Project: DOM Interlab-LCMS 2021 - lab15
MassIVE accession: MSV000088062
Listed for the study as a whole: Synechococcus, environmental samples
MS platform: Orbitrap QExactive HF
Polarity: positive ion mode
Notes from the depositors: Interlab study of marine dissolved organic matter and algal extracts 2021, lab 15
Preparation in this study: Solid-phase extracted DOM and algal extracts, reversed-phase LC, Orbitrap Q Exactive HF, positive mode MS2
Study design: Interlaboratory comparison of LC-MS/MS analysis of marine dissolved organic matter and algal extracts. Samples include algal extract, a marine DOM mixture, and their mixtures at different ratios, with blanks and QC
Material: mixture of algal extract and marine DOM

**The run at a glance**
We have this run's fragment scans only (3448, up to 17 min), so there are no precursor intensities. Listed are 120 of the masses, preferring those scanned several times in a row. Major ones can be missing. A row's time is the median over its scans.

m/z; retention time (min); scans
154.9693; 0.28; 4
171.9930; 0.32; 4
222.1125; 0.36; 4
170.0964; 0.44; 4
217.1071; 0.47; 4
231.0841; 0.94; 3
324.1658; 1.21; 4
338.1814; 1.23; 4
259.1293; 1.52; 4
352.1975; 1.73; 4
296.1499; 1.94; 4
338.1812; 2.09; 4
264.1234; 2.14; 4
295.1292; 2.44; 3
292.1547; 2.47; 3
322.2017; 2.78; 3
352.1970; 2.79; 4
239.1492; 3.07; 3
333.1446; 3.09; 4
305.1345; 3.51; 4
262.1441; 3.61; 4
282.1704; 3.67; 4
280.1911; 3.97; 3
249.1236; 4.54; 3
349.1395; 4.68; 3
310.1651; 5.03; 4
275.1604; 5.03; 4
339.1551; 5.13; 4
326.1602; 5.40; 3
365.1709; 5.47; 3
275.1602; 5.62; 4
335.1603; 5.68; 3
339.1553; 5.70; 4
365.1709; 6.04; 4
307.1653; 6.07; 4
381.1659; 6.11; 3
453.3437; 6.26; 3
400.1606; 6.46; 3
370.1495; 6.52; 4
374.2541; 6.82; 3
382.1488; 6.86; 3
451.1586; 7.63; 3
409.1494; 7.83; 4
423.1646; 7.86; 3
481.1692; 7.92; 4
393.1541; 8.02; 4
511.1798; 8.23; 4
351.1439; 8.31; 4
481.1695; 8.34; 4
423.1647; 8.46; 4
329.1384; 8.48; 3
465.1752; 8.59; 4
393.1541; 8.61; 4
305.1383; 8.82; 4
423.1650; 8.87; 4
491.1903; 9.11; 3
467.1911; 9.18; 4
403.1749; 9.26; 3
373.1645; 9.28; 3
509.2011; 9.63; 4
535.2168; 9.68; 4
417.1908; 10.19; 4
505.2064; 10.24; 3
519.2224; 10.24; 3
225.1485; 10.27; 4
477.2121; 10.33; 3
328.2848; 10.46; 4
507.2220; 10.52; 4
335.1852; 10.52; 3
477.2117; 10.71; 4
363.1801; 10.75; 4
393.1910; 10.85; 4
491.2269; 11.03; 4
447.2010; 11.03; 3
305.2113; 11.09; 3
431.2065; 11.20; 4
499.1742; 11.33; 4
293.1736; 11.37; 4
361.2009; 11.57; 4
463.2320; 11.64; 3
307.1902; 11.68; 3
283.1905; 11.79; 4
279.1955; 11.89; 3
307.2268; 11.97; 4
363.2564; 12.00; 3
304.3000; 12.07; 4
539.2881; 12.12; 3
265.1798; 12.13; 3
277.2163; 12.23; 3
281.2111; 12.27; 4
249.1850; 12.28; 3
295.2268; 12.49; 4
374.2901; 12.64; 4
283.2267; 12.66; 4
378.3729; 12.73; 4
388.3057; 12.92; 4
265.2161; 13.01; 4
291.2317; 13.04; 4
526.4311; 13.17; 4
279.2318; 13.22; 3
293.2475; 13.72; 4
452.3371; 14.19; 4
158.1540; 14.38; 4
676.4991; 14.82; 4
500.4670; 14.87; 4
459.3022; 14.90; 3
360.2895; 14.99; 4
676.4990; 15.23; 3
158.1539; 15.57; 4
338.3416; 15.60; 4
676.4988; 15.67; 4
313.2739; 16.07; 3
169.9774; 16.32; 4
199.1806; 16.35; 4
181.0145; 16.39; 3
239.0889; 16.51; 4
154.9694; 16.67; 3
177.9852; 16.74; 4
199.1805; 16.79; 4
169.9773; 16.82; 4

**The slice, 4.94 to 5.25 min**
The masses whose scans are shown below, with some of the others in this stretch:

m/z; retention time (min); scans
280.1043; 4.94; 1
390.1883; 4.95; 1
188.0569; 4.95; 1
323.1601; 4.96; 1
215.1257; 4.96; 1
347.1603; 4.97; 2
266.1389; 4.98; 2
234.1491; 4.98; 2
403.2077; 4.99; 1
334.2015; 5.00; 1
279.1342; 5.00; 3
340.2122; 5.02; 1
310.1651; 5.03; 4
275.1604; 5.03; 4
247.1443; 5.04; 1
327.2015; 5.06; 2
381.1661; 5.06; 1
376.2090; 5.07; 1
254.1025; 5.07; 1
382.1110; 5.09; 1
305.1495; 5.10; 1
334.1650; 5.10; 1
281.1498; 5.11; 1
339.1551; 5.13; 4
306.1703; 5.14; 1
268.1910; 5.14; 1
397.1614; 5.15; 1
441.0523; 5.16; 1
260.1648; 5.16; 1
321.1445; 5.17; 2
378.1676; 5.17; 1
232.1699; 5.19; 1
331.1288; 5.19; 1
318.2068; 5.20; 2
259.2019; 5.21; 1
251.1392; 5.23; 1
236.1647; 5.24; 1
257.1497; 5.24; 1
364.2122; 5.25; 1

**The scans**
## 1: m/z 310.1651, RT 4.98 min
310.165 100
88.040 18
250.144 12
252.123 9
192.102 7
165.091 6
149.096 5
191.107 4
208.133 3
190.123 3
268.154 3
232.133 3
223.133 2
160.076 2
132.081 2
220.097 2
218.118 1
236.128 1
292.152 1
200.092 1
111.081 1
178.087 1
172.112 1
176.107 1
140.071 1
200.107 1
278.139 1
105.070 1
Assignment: The ion is C16H24NO5+.
Peak formulas, by exact mass:
- 310.165 C16H24NO5+ precursor
- 278.139 C15H20NO4+ loss of CH4O
- 268.154 C14H22NO4+ loss of C2H2O
- 252.123 C13H18NO4+ loss of C3H6O
- 250.144 C14H20NO3+ loss of C2H4O2
- 236.128 C13H18NO3+ loss of C3H6O2
- 232.133 C14H18NO2+ loss of C2H6O3
- 223.133 C13H19O3+ loss of C3H5NO2
- 220.097 C12H14NO3+ loss of C4H10O2
- 218.118 C13H16NO2+ loss of C3H8O3
- 208.133 C12H18NO2+
- 200.107 C13H14NO+
- 200.092 C9H14NO4+
- 192.102 C11H14NO2+
- 191.107 C12H15O2+
- 190.123 C12H16NO+
- 178.087 C10H12NO2+
- 176.107 C11H14NO+
- 172.112 C12H14N+
- 165.091 C10H13O2+
- 160.076 C10H10NO+
- 149.096 C10H13O+
- 140.071 C7H10NO2+
- 132.081 C9H10N+
- 111.081 C7H11O+
- 105.070 C8H9+
- 88.040 C3H6NO2+

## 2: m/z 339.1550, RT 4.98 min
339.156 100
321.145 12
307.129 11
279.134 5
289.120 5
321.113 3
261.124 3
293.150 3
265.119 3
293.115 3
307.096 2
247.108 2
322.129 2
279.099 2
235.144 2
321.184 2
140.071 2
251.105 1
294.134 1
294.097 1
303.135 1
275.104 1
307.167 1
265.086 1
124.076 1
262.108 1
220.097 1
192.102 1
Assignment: The ion is C16H23N2O6+. This ion alone may not settle the call.
Peak formulas, by exact mass:
- 339.156 C16H23N2O6+ precursor
- 322.129 C16H20NO6+ loss of NH3
- 321.145 C16H21N2O5+ loss of H2O
- 307.129 C15H19N2O5+ loss of CH4O
- 303.135 C16H19N2O4+ loss of 2 H2O
- 294.134 C15H20NO5+ loss of CH3NO
- 294.097 C14H16NO6+ loss of C2H7N
- 293.150 C15H21N2O4+ loss of CH2O2
- 289.120 C15H17N2O4+
- 279.134 C14H19N2O4+ loss of C2H4O2
- 265.119 C13H17N2O4+ loss of C3H6O2
- 262.108 C14H16NO4+ loss of C2H7NO2
- 261.124 C14H17N2O3+ loss of C2H6O3
- 247.108 C13H15N2O3+ loss of C3H8O3
- 235.144 C13H19N2O2+
- 220.097 C12H14NO3+
- 192.102 C11H14NO2+
- 140.071 C7H10NO2+
- 124.076 C7H10NO+

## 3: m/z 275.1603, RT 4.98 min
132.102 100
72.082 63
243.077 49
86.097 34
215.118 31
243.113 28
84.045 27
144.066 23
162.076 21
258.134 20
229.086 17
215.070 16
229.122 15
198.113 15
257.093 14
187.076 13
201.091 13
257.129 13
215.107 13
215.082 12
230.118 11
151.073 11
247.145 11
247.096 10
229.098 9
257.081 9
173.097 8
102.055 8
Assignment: Likely formula C12H22N2O5 ([M+H]+, ion C12H23N2O5+).
Peak formulas, by exact mass:
- 258.134 C12H20NO5+ loss of NH3
- 198.113 C10H16NO3+ loss of C2H7NO2
- 162.076 C6H12NO4+
- 144.066 C6H10NO3+
- 132.102 C6H14NO2+
- 102.055 C4H8NO2+
- 86.097 C5H12N+
- 84.045 C4H6NO+
- 72.082 C4H10N+

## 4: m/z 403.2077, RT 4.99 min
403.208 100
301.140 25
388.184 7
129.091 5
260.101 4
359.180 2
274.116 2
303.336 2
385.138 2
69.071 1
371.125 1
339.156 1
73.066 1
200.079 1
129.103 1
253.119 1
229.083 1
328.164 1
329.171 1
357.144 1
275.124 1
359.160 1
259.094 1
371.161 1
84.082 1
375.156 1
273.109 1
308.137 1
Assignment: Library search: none. Tentative formulas, best first: C18H31N2O8+ 0.37. By mass alone: 129.091 C7H13O2+, 69.071 C5H9+.

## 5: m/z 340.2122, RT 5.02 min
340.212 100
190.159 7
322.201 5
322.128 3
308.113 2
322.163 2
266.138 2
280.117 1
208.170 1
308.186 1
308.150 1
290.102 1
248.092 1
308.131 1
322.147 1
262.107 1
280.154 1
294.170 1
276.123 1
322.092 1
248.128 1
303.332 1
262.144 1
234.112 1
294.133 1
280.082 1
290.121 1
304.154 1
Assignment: Ion formula probably C18H30NO5+. A better scan would help confirm this.

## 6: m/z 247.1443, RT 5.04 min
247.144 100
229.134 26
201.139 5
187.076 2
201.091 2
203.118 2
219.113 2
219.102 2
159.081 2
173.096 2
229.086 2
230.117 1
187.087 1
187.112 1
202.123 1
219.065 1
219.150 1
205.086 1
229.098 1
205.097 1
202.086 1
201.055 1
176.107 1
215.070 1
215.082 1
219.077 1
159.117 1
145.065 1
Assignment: The ion is C14H19N2O2+.
Peak formulas, by exact mass:
- 247.144 C14H19N2O2+ precursor
- 230.117 C14H16NO2+ loss of NH3
- 229.134 C14H17N2O+ loss of H2O
- 219.150 C13H19N2O+ loss of CO
- 219.113 C12H15N2O2+ loss of C2H4
- 203.118 C12H15N2O+ loss of C2H4O
- 202.123 C13H16NO+ loss of CH3NO
- 201.139 C13H17N2+ loss of CH2O2
- 201.091 C13H13O2+ loss of CH6N2
- 187.112 C13H15O+ loss of CH4N2O
- 187.087 C11H11N2O+ loss of C3H8O
- 187.076 C12H11O2+ loss of C2H8N2
- 173.096 C12H13O+ loss of C2H6N2O
- 159.081 C11H11O+ loss of C3H8N2O

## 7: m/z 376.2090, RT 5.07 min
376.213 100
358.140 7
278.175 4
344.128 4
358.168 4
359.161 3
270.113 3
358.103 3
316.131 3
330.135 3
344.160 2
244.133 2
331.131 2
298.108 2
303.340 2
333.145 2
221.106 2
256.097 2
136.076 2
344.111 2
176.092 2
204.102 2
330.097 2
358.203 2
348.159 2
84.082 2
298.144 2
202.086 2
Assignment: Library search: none. No formula scored well. By mass alone: 136.076 C8H10NO+. Possible markers: 136.076 (tyrosine immonium).

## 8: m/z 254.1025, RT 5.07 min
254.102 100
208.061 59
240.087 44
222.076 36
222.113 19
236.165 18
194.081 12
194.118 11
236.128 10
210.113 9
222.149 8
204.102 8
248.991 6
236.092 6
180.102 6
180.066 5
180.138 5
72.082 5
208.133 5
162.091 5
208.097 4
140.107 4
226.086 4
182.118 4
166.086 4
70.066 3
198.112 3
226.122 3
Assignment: The ion is C12H16NO5+.
Peak formulas, by exact mass:
- 254.102 C12H16NO5+ precursor
- 240.087 C11H14NO5+ loss of CH2
- 236.092 C12H14NO4+ loss of H2O
- 222.076 C11H12NO4+ loss of CH4O
- 210.113 C11H16NO3+ loss of CO2
- 208.097 C11H14NO3+ loss of CH2O2
- 208.061 C10H10NO4+ loss of C2H6O
- 198.112 C10H16NO3+ loss of C2O2
- 194.081 C10H12NO3+ loss of C2H4O2
- 182.118 C10H16NO2+ loss of C2O3
- 180.102 C10H14NO2+ loss of C2H2O3
- 180.066 C9H10NO3+ loss of C3H6O2
- 166.086 C9H12NO2+ loss of C3H4O3
- 162.091 C10H12NO+ loss of C2H4O4
- 140.107 C8H14NO+
- 72.082 C4H10N+
- 70.066 C4H8N+

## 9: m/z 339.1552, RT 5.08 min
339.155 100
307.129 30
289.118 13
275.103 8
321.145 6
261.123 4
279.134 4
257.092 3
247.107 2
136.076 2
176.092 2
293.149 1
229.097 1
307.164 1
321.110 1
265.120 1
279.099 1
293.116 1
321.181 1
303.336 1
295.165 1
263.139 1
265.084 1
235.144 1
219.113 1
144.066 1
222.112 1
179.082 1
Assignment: The ion is C16H23N2O6+.
Peak formulas, by exact mass:
- 339.155 C16H23N2O6+ precursor
- 321.145 C16H21N2O5+ loss of H2O
- 307.129 C15H19N2O5+ loss of CH4O
- 289.118 C15H17N2O4+
- 279.134 C14H19N2O4+ loss of C2H4O2
- 275.103 C14H15N2O4+
- 261.123 C14H17N2O3+ loss of C2H6O3
- 257.092 C14H13N2O3+
- 176.092 C7H14NO4+
- 136.076 C8H10NO+

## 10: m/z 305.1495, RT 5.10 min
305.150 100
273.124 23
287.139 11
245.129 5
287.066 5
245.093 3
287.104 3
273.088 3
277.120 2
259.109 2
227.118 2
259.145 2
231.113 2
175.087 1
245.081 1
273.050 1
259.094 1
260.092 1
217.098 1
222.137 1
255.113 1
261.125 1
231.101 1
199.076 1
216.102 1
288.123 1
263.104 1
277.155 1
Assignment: The ion is C16H21N2O4+.
Peak formulas, by exact mass:
- 305.150 C16H21N2O4+ precursor
- 288.123 C16H18NO4+ loss of NH3
- 287.139 C16H19N2O3+ loss of H2O
- 277.155 C15H21N2O3+ loss of CO
- 277.120 C14H17N2O4+ loss of C2H4
- 273.124 C15H17N2O3+ loss of CH4O
- 263.104 C13H15N2O4+ loss of C3H6
- 261.125 C14H17N2O3+ loss of C2H4O
- 260.092 C14H14NO4+ loss of C2H7N
- 259.145 C15H19N2O2+ loss of CH2O2
- 255.113 C15H15N2O2+
- 245.129 C14H17N2O2+ loss of C2H4O2
- 245.093 C13H13N2O3+ loss of C3H8O
- 245.081 C14H13O4+ loss of C2H8N2
- 231.113 C13H15N2O2+ loss of C3H6O2
- 231.101 C14H15O3+ loss of C2H6N2O
- 227.118 C14H15N2O+ loss of C2H6O3
- 217.098 C12H13N2O2+ loss of C4H8O2
- 216.102 C13H14NO2+ loss of C3H7NO2
- 199.076 C13H11O2+
- 175.087 C10H11N2O+

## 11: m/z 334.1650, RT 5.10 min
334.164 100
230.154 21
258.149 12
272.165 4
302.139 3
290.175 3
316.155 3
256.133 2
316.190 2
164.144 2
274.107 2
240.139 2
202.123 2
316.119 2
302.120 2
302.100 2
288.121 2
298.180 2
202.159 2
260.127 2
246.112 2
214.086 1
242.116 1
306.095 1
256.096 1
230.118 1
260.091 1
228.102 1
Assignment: Likely formula C18H23NO5 ([M+H]+, ion C18H24NO5+).
Peak formulas, by exact mass:
- 334.164 C18H24NO5+ precursor
- 316.155 C18H22NO4+ loss of H2O
- 302.139 C17H20NO4+ loss of CH4O
- 290.175 C17H24NO3+ loss of CO2
- 274.107 C15H16NO4+ loss of C3H8O
- 272.165 C17H22NO2+ loss of CH2O3
- 258.149 C16H20NO2+ loss of C2H4O3
- 256.133 C16H18NO2+ loss of C2H6O3
- 240.139 C16H18NO+ loss of C2H6O4
- 230.154 C15H20NO+
- 230.118 C14H16NO2+
- 228.102 C14H14NO2+
- 214.086 C13H12NO2+
- 202.159 C14H20N+
- 202.123 C13H16NO+
- 164.144 C11H18N+

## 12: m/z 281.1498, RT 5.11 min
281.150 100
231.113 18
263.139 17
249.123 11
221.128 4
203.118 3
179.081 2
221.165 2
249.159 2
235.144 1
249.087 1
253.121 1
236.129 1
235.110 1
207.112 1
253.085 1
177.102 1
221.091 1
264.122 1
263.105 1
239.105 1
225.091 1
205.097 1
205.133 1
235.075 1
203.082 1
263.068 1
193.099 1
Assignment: The ion is C14H21N2O4+.
Peak formulas, by exact mass:
- 281.150 C14H21N2O4+ precursor
- 264.122 C14H18NO4+ loss of NH3
- 263.139 C14H19N2O3+ loss of H2O
- 249.123 C13H17N2O3+ loss of CH4O
- 236.129 C13H18NO3+ loss of CH3NO
- 235.144 C13H19N2O2+ loss of CH2O2
- 231.113 C13H15N2O2+
- 221.128 C12H17N2O2+ loss of C2H4O2
- 205.133 C12H17N2O+ loss of C2H4O3
- 205.097 C11H13N2O2+ loss of C3H8O2
- 203.118 C12H15N2O+ loss of C2H6O3
- 203.082 C11H11N2O2+
- 179.081 C9H11N2O2+
- 177.102 C10H13N2O+

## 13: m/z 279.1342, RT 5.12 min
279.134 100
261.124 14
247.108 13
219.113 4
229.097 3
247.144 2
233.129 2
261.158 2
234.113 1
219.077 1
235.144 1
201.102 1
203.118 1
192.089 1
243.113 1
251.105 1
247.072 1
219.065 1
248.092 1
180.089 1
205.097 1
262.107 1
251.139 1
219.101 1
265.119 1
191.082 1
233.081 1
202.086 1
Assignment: Ion formula probably C14H19N2O4+.
Peak formulas, by exact mass:
- 279.134 C14H19N2O4+ precursor
- 265.119 C13H17N2O4+ loss of CH2
- 262.107 C14H16NO4+ loss of NH3
- 261.124 C14H17N2O3+ loss of H2O
- 251.139 C13H19N2O3+ loss of CO
- 248.092 C13H14NO4+ loss of CH5N
- 247.108 C13H15N2O3+ loss of CH4O
- 243.113 C14H15N2O2+ loss of 2 H2O
- 235.144 C13H19N2O2+ loss of CO2
- 234.113 C13H16NO3+ loss of CH3NO
- 233.129 C13H17N2O2+ loss of CH2O2
- 233.081 C13H13O4+ loss of CH6N2
- 229.097 C13H13N2O2+
- 219.113 C12H15N2O2+ loss of C2H4O2
- 219.101 C13H15O3+ loss of CH4N2O
- 219.077 C11H11N2O3+ loss of C3H8O
- 219.065 C12H11O4+ loss of C2H8N2
- 205.097 C11H13N2O2+ loss of C3H6O2
- 203.118 C12H15N2O+ loss of C2H4O3
- 202.086 C12H12NO2+ loss of C2H7NO2
- 201.102 C12H13N2O+ loss of C2H6O3
- 191.082 C10H11N2O2+ loss of C4H8O2

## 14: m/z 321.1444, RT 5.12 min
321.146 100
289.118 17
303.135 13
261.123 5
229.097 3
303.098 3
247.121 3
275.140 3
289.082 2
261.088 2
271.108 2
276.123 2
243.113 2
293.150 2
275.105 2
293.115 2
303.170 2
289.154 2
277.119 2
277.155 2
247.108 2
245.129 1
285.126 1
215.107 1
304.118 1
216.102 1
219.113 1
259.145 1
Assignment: The ion is C16H21N2O5+.
Peak formulas, by exact mass:
- 321.146 C16H21N2O5+ precursor
- 304.118 C16H18NO5+ loss of NH3
- 303.135 C16H19N2O4+ loss of H2O
- 293.150 C15H21N2O4+ loss of CO
- 293.115 C14H17N2O5+ loss of C2H4
- 289.118 C15H17N2O4+ loss of CH4O
- 277.155 C15H21N2O3+ loss of CO2
- 277.119 C14H17N2O4+ loss of C2H4O
- 276.123 C15H18NO4+ loss of CH3NO
- 275.140 C15H19N2O3+ loss of CH2O2
- 271.108 C15H15N2O3+
- 261.123 C14H17N2O3+ loss of C2H4O2
- 261.088 C13H13N2O4+ loss of C3H8O
- 259.145 C15H19N2O2+ loss of CH2O3
- 247.121 C14H17NO3+•
- 247.108 C13H15N2O3+ loss of C3H6O2
- 245.129 C14H17N2O2+ loss of C2H4O3
- 243.113 C14H15N2O2+ loss of C2H6O3
- 229.097 C13H13N2O2+ loss of C3H8O3
- 219.113 C12H15N2O2+
- 216.102 C13H14NO2+
- 215.107 C14H15O2+

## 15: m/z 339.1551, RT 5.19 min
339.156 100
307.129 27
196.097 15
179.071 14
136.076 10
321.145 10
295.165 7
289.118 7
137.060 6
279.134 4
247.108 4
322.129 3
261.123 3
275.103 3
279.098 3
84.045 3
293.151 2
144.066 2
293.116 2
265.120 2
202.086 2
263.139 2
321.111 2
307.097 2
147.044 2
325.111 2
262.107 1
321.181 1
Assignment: Likely formula C16H22N2O6 ([M+H]+, ion C16H23N2O6+).
Peak formulas, by exact mass:
- 339.156 C16H23N2O6+ precursor
- 322.129 C16H20NO6+ loss of NH3
- 321.145 C16H21N2O5+ loss of H2O
- 307.129 C15H19N2O5+ loss of CH4O
- 295.165 C15H23N2O4+ loss of CO2
- 293.151 C15H21N2O4+ loss of CH2O2
- 289.118 C15H17N2O4+
- 279.134 C14H19N2O4+ loss of C2H4O2
- 279.098 C13H15N2O5+ loss of C3H8O
- 275.103 C14H15N2O4+
- 265.120 C13H17N2O4+ loss of C3H6O2
- 263.139 C14H19N2O3+ loss of C2H4O3
- 262.107 C14H16NO4+ loss of C2H7NO2
- 261.123 C14H17N2O3+ loss of C2H6O3
- 247.108 C13H15N2O3+ loss of C3H8O3
- 202.086 C12H12NO2+
- 196.097 C10H14NO3+
- 179.071 C10H11O3+
- 147.044 C9H7O2+
- 144.066 C6H10NO3+
- 137.060 C8H9O2+
- 136.076 C8H10NO+
- 84.045 C4H6NO+

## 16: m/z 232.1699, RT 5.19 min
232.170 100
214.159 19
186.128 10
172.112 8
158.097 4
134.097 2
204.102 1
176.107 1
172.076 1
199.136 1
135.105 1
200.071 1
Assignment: Likely formula C15H21NO ([M+H]+, ion C15H22NO+).
Peak formulas, by exact mass:
- 232.170 C15H22NO+ precursor
- 214.159 C15H20N+ loss of H2O
- 186.128 C13H16N+ loss of C2H6O
- 176.107 C11H14NO+ loss of C4H8
- 172.112 C12H14N+ loss of C3H8O
- 158.097 C11H12N+ loss of C4H10O
- 134.097 C9H12N+ loss of C6H10O

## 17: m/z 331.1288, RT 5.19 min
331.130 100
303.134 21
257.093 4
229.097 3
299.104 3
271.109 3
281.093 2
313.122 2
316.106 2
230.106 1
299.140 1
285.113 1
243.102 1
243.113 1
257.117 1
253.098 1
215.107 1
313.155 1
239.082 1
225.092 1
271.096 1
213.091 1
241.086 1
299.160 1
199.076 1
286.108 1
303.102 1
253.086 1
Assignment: Ion formula probably C17H19N2O5+.
Peak formulas, by exact mass:
- 331.130 C17H19N2O5+ precursor
- 303.134 C16H19N2O4+ loss of CO
- 299.104 C16H15N2O4+ loss of CH4O
- 281.093 C16H13N2O3+
- 271.109 C15H15N2O3+ loss of C2H4O2
- 257.093 C14H13N2O3+ loss of C3H6O2
- 243.102 C15H15O3+ loss of C2H4N2O2
- 229.097 C13H13N2O2+

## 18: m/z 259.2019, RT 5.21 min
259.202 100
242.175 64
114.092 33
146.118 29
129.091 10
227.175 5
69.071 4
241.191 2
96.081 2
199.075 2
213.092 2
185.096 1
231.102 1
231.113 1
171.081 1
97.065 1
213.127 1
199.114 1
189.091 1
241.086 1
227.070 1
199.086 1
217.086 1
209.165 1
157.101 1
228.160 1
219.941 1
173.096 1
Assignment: Likely formula C13H26N2O3 ([M+H]+, ion C13H27N2O3+).
Peak formulas, by exact mass:
- 259.202 C13H27N2O3+ precursor
- 242.175 C13H24NO3+ loss of NH3
- 227.175 C12H23N2O2+ loss of CH4O
- 146.118 C7H16NO2+
- 129.091 C7H13O2+
- 114.092 C6H12NO+
- 69.071 C5H9+
Ranked candidates for C13H26N2O3 [M+H]+:
- methyl 6-(6-aminohexanoylamino)hexanoate, COC(=O)CCCCCNC(=O)CCCCCN (in silico) 0.21
- something else 0.79

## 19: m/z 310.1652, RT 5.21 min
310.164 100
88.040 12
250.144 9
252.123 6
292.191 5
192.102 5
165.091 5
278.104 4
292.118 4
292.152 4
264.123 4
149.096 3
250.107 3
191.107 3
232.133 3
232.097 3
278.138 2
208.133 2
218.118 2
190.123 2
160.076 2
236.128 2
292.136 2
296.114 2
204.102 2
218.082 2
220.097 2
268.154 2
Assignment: The ion is C16H24NO5+.
Peak formulas, by exact mass:
- 310.164 C16H24NO5+ precursor
- 278.138 C15H20NO4+ loss of CH4O
- 268.154 C14H22NO4+ loss of C2H2O
- 264.123 C14H18NO4+ loss of C2H6O
- 252.123 C13H18NO4+ loss of C3H6O
- 250.144 C14H20NO3+ loss of C2H4O2
- 250.107 C13H16NO4+ loss of C3H8O
- 236.128 C13H18NO3+ loss of C3H6O2
- 232.133 C14H18NO2+ loss of C2H6O3
- 232.097 C13H14NO3+
- 220.097 C12H14NO3+ loss of C4H10O2
- 218.118 C13H16NO2+ loss of C3H8O3
- 208.133 C12H18NO2+
- 204.102 C12H14NO2+
- 192.102 C11H14NO2+
- 191.107 C12H15O2+
- 190.123 C12H16NO+
- 165.091 C10H13O2+
- 160.076 C10H10NO+
- 149.096 C10H13O+
- 88.040 C3H6NO2+

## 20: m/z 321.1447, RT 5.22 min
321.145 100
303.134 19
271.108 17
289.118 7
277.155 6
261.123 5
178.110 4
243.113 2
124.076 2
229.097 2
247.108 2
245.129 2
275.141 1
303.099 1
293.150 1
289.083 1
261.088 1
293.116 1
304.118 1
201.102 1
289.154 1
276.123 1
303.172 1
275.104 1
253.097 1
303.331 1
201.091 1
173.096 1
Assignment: The ion is C16H21N2O5+.
Peak formulas, by exact mass:
- 321.145 C16H21N2O5+ precursor
- 304.118 C16H18NO5+ loss of NH3
- 303.134 C16H19N2O4+ loss of H2O
- 293.150 C15H21N2O4+ loss of CO
- 289.118 C15H17N2O4+ loss of CH4O
- 277.155 C15H21N2O3+ loss of CO2
- 276.123 C15H18NO4+ loss of CH3NO
- 275.141 C15H19N2O3+ loss of CH2O2
- 275.104 C14H15N2O4+ loss of C2H6O
- 271.108 C15H15N2O3+
- 261.123 C14H17N2O3+ loss of C2H4O2
- 261.088 C13H13N2O4+ loss of C3H8O
- 253.097 C15H13N2O2+
- 247.108 C13H15N2O3+ loss of C3H6O2
- 245.129 C14H17N2O2+ loss of C2H4O3
- 243.113 C14H15N2O2+ loss of C2H6O3
- 229.097 C13H13N2O2+ loss of C3H8O3
- 201.102 C12H13N2O+
- 178.110 C10H14N2O+•
- 124.076 C7H10NO+

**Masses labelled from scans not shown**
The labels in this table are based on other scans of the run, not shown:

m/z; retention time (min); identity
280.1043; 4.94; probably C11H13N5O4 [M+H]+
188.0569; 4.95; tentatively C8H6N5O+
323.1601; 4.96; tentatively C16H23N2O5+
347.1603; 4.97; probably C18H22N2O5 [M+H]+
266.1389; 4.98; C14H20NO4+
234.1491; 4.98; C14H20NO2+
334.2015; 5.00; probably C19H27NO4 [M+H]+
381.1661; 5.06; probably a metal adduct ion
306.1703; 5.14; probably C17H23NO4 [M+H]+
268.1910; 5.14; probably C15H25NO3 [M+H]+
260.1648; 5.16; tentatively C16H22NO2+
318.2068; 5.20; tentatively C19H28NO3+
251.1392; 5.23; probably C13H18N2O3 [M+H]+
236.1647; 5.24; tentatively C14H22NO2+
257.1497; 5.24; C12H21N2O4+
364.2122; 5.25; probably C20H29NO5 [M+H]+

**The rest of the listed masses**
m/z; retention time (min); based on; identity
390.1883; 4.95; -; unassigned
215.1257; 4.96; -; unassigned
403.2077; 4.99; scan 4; unassigned
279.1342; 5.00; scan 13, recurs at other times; tentatively C14H19N2O4+ (perhaps background, or a peak's tail)
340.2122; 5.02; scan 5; tentatively C18H30NO5+
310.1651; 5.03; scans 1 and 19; C16H24NO5+
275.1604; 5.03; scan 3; probably C12H22N2O5 [M+H]+
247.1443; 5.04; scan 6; C14H19N2O2+
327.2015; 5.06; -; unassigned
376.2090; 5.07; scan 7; unassigned
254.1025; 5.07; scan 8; C12H16NO5+
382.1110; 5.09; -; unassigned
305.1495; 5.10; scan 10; C16H21N2O4+
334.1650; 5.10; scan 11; probably C18H23NO5 [M+H]+
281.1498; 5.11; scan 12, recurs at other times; C14H21N2O4+ (perhaps background, or a peak's tail)
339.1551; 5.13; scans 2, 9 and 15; probably C16H22N2O6 [M+H]+
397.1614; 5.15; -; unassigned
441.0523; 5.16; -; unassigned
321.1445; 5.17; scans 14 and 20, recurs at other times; C16H21N2O5+ (perhaps background, or a peak's tail)
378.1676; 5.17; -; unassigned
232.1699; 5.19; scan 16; probably C15H21NO [M+H]+
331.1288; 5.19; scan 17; tentatively C17H19N2O5+
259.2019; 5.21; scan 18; probably C13H26N2O3 [M+H]+